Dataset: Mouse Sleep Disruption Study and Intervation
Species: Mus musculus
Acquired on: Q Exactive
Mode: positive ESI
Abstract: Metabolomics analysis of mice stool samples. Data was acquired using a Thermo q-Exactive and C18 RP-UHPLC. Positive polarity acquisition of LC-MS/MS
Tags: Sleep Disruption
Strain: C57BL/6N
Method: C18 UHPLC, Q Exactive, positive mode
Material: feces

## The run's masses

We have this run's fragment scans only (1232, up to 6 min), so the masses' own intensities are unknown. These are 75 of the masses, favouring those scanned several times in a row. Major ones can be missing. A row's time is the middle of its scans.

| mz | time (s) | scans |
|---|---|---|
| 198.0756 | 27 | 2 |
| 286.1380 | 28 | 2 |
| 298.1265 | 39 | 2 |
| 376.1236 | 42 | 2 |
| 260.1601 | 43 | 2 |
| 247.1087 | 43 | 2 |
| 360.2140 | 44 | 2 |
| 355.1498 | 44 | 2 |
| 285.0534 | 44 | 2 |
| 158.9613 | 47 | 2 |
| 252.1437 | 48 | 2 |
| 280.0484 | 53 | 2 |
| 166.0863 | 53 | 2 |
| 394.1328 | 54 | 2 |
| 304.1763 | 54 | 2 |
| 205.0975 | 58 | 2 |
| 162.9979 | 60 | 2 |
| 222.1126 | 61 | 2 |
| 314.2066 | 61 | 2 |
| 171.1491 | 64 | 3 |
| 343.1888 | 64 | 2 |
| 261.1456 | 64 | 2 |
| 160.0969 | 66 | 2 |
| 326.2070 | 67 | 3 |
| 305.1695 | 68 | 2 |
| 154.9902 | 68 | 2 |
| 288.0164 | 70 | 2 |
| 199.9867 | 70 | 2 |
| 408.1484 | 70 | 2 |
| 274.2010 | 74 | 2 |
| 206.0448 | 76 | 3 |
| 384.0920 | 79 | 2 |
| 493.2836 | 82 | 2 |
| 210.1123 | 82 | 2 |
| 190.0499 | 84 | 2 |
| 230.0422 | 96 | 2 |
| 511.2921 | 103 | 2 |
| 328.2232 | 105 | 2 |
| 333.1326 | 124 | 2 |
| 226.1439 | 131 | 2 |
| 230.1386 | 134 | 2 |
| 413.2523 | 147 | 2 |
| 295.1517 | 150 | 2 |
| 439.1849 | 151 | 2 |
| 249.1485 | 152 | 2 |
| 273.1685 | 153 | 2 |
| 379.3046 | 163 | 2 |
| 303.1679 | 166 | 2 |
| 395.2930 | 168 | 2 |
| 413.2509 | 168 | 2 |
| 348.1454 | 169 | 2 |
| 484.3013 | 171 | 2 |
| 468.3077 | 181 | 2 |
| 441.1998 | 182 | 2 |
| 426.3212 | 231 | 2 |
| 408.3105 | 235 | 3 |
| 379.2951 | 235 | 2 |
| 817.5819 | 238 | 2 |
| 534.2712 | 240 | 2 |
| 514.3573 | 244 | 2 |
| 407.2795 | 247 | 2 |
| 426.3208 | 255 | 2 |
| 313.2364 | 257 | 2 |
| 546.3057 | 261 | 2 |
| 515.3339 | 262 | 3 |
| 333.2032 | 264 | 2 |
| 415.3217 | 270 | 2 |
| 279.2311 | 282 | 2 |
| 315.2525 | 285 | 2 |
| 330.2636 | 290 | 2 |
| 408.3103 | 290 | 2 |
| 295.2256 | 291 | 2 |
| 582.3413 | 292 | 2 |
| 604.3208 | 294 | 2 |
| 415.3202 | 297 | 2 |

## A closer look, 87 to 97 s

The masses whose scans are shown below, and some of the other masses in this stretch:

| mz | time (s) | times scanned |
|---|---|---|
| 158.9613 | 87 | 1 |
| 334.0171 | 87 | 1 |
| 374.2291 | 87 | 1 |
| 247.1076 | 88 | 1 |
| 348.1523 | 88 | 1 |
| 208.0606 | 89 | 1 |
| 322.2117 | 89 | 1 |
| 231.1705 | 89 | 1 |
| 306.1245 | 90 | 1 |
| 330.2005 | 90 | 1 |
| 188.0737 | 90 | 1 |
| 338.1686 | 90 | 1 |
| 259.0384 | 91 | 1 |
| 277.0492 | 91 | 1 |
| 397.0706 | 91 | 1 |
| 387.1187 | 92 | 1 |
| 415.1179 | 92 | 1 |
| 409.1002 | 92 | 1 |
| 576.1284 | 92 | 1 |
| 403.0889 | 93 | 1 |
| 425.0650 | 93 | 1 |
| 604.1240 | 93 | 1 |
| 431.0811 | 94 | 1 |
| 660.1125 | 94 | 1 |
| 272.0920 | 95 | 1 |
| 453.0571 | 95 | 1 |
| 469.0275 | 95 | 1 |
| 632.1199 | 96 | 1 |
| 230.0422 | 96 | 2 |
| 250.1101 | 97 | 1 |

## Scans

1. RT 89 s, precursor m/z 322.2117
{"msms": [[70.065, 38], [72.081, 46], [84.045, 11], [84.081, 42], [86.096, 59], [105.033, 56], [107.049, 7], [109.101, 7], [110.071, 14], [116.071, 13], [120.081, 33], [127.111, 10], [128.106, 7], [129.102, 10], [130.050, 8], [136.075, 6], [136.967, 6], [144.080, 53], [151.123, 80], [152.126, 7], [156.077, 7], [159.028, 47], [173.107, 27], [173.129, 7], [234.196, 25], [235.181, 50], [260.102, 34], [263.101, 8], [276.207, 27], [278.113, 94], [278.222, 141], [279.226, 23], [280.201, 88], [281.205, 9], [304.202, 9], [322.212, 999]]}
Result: C17H28N3O3+; most likely C17H27N3O3 as [M+H]+. No structure assigned. (p = 0.73).
Peak assignments: m/z 322.212 C17H28N3O3+ precursor; m/z 304.202 C17H26N3O2+ loss of H2O; m/z 280.201 C15H26N3O2+ loss of C2H2O; m/z 278.222 C16H28N3O+ loss of CO2; m/z 276.207 C16H26N3O+ loss of CH2O2; m/z 235.181 C14H23N2O+ loss of C3H5NO2; m/z 234.196 C14H24N3+ loss of C3H4O3; m/z 173.129 C8H17N2O2+; m/z 173.107 C11H13N2+; m/z 156.077 C6H10N3O2+; m/z 151.123 C9H15N2+; m/z 144.080 C10H10N+; m/z 136.075 C8H10NO+; m/z 130.050 C5H8NO3+; m/z 129.102 C6H13N2O+; m/z 128.106 C7H14NO+; m/z 127.111 C8H15O+; m/z 120.081 C8H10N+; m/z 116.071 C5H10NO2+; m/z 110.071 C5H8N3+; m/z 109.101 C8H13+; m/z 107.049 C7H7O+; m/z 105.033 C7H5O+; m/z 86.096 C5H12N+; m/z 84.081 C5H10N+; m/z 84.045 C4H6NO+; m/z 72.081 C4H10N+; m/z 70.065 C4H8N+

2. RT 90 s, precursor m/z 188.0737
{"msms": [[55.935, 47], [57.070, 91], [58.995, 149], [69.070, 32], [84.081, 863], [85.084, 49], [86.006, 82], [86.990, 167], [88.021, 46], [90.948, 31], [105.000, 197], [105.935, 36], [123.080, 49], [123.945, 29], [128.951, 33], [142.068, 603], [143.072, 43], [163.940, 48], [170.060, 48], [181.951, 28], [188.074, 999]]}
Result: The ion is C8H14NO2S+. (p = 0.98). Likely class: Carboxylic acids and derivatives.
Peak assignments: m/z 188.074 C8H14NO2S+ precursor; m/z 142.068 C7H12NS+ loss of CH2O2; m/z 123.080 C8H11O+ loss of H3NOS; m/z 105.000 C3H5O2S+ loss of C5H9N; m/z 88.021 C3H6NS+; m/z 86.990 C3H3OS+; m/z 86.006 C3H4NS+; m/z 84.081 C5H10N+; m/z 58.995 C2H3S+; m/z 57.070 C4H9+

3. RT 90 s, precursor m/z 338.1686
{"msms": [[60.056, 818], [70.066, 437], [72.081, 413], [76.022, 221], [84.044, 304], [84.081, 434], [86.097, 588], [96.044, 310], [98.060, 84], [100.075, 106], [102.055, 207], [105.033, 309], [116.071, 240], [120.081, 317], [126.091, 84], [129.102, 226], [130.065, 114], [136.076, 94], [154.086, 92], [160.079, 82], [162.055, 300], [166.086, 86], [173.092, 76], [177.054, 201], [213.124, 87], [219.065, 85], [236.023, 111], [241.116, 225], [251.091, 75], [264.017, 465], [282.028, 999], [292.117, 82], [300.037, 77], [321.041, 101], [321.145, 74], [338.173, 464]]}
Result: C16H24N3O5+; most likely C16H23N3O5 as [M+H]+. No structure assigned. This scan alone may not settle the call. (p = 0.72).
Peak assignments: m/z 338.173 C16H24N3O5+ precursor; m/z 321.145 C16H21N2O5+ loss of NH3; m/z 292.117 C15H18NO5+ loss of CH6N2; m/z 251.091 C13H15O5+ loss of C3H9N3; m/z 219.065 C12H11O4+; m/z 213.124 C10H17N2O3+; m/z 177.054 C10H9O3+; m/z 173.092 C7H13N2O3+; m/z 166.086 C9H12NO2+; m/z 162.055 C9H8NO2+; m/z 154.086 C8H12NO2+; m/z 136.076 C8H10NO+; m/z 130.065 C9H8N+; m/z 129.102 C6H13N2O+; m/z 126.091 C7H12NO+; m/z 120.081 C8H10N+; m/z 116.071 C5H10NO2+; m/z 105.033 C7H5O+; m/z 102.055 C4H8NO2+; m/z 100.075 C5H10NO+; m/z 98.060 C5H8NO+; m/z 96.044 C5H6NO+; m/z 86.097 C5H12N+; m/z 84.081 C5H10N+; m/z 84.044 C4H6NO+; m/z 72.081 C4H10N+; m/z 70.066 C4H8N+

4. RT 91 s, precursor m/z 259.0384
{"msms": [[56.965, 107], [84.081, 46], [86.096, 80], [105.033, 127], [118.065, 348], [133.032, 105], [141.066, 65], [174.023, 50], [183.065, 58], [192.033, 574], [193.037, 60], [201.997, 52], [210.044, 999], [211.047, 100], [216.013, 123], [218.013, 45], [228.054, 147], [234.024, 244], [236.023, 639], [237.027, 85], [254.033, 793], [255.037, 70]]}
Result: Reads as metal adduct ion. (p = 0.66)

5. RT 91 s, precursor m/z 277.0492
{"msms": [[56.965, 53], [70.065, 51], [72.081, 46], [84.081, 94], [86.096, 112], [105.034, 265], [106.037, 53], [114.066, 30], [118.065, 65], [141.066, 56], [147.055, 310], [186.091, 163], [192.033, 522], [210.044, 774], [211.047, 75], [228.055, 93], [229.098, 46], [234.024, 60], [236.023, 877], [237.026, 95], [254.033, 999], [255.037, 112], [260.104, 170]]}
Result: Fragments with one fitting formula: 141.066 C6H9N2O2+, 118.065 C8H8N+, 86.096 C5H12N+, 84.081 C5H10N+, 70.065 C4H8N+.

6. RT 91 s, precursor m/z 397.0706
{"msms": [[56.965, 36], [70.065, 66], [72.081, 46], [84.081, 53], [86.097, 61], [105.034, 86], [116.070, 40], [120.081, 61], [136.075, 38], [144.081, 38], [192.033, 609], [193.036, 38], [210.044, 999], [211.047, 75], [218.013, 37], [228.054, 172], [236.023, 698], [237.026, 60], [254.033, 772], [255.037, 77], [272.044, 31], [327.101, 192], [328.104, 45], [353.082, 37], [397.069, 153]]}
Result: Ranked ion formulas (unconfirmed): C16H17N2O8S+ 0.27. Fragments with one fitting formula: 120.081 C8H10N+, 86.097 C5H12N+, 84.081 C5H10N+, 70.065 C4H8N+.

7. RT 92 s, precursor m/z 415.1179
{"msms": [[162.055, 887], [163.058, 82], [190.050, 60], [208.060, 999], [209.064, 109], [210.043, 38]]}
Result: The ion at 208.060 would be the monomer if this is a proton-bound dimer. Ranked ion formulas (unconfirmed): C17H23N2O8S+ 0.22.

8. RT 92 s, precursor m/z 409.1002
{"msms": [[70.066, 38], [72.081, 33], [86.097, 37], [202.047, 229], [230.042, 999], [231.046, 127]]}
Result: Ranked ion formulas (unconfirmed): C14H22N2O10P+ 0.66. If right, neutral C14H21N2O10P, [M+H]+. If C14H22N2O10P+: peaks explained: 230.042 C5H13NO7P+, 202.047 C4H13NO6P+.

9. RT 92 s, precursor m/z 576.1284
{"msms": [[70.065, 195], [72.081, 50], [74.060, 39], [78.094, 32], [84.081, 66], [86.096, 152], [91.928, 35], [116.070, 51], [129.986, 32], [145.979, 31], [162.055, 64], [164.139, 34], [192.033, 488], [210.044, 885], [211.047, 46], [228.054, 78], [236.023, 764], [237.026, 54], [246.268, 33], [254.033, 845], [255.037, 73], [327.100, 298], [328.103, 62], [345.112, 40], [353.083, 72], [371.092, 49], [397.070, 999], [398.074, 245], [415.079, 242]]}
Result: Fragments with one fitting formula: 116.070 C5H10NO2+, 86.096 C5H12N+, 84.081 C5H10N+, 72.081 C4H10N+, 70.065 C4H8N+. Possible markers: 86.096 (leucine or isoleucine immonium), 70.065 (proline immonium).

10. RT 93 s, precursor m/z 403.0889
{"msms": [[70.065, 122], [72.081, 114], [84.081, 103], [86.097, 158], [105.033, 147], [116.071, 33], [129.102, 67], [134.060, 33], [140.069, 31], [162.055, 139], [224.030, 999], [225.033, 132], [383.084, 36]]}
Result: Ranked ion formulas (unconfirmed): C18H19N4O3S2+ 0.28. Fragments with one fitting formula: 86.097 C5H12N+, 84.081 C5H10N+, 72.081 C4H10N+, 70.065 C4H8N+. Possible markers: 86.097 (leucine or isoleucine immonium).

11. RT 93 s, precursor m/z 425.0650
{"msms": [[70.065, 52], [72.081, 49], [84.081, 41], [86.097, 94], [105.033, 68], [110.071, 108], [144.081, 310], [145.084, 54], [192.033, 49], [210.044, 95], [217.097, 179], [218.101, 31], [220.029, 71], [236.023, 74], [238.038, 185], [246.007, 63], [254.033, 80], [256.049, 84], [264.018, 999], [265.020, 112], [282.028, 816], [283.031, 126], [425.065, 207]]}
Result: Fragments with one fitting formula: 144.081 C10H10N+, 86.097 C5H12N+, 70.065 C4H8N+.

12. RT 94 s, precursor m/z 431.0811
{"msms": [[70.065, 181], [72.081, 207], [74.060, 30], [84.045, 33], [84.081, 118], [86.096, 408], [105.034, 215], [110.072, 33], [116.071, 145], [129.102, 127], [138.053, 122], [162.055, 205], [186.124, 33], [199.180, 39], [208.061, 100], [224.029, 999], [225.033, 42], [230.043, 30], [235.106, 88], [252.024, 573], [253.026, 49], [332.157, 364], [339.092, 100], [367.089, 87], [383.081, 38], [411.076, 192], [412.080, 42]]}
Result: Losses from the precursor: HF to 411.076. Fragments with one fitting formula: 116.071 C5H10NO2+, 86.096 C5H12N+, 84.081 C5H10N+, 72.081 C4H10N+, 70.065 C4H8N+. Possible markers: 86.096 (leucine or isoleucine immonium), 70.065 (proline immonium).

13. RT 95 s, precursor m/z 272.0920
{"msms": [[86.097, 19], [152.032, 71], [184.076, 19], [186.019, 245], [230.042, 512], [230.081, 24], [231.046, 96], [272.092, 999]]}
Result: The ion is C10H19NNaO4S+. Another ion of the same compound would help confirm this.

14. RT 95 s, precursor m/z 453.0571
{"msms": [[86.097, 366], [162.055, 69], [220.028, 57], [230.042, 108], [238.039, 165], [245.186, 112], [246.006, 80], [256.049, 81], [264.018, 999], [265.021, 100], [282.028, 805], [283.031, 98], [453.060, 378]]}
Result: Ranked ion formulas (unconfirmed): C18H17N2O10S+ 0.09. Fragments with one fitting formula: 86.097 C5H12N+. Possible markers: 86.097 (leucine or isoleucine immonium).

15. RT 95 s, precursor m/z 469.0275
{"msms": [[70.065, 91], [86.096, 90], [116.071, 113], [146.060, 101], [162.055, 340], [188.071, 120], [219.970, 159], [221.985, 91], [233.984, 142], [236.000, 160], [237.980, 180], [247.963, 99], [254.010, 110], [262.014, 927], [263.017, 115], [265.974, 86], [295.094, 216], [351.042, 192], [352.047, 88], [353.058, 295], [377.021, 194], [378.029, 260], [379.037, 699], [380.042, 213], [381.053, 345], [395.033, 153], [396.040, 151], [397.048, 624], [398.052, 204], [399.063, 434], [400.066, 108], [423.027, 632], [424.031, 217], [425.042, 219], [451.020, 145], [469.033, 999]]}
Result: Fragments with one fitting formula: 116.071 C5H10NO2+, 86.096 C5H12N+, 70.065 C4H8N+.

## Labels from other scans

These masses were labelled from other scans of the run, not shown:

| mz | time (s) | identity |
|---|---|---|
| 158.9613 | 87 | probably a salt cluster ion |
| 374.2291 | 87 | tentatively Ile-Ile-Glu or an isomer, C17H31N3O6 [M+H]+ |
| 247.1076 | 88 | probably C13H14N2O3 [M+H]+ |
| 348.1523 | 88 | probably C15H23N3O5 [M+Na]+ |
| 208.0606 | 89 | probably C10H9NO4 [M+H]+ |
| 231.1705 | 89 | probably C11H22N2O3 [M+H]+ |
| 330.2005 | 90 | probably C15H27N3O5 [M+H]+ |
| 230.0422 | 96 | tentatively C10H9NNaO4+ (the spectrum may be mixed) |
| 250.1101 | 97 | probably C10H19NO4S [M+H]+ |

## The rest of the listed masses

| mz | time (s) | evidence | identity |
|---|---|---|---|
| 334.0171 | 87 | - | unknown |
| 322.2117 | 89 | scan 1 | probably C17H27N3O3 [M+H]+ |
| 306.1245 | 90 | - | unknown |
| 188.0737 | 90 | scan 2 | C8H14NO2S+ |
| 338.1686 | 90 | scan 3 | probably C16H23N3O5 [M+H]+ |
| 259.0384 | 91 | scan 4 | probably a metal adduct ion |
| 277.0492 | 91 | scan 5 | unknown |
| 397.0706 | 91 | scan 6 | unknown |
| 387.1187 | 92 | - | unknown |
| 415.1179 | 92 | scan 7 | unknown |
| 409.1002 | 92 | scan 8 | unknown |
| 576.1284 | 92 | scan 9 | unknown |
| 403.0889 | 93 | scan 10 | unknown |
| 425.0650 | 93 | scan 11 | unknown |
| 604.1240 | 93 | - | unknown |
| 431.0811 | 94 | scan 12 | unknown |
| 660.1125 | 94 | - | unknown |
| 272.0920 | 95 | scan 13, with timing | probably [M+Na]+ of the molecule that gives 250.1101 (C10H19NO4S) |
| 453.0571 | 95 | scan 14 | unknown |
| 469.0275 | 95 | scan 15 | unknown |
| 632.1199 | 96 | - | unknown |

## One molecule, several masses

- At 97 s, 2 masses probably come from one molecule, C10H19NO4S: 250.1101 [M+H]+ and 272.0920 [M+Na]+.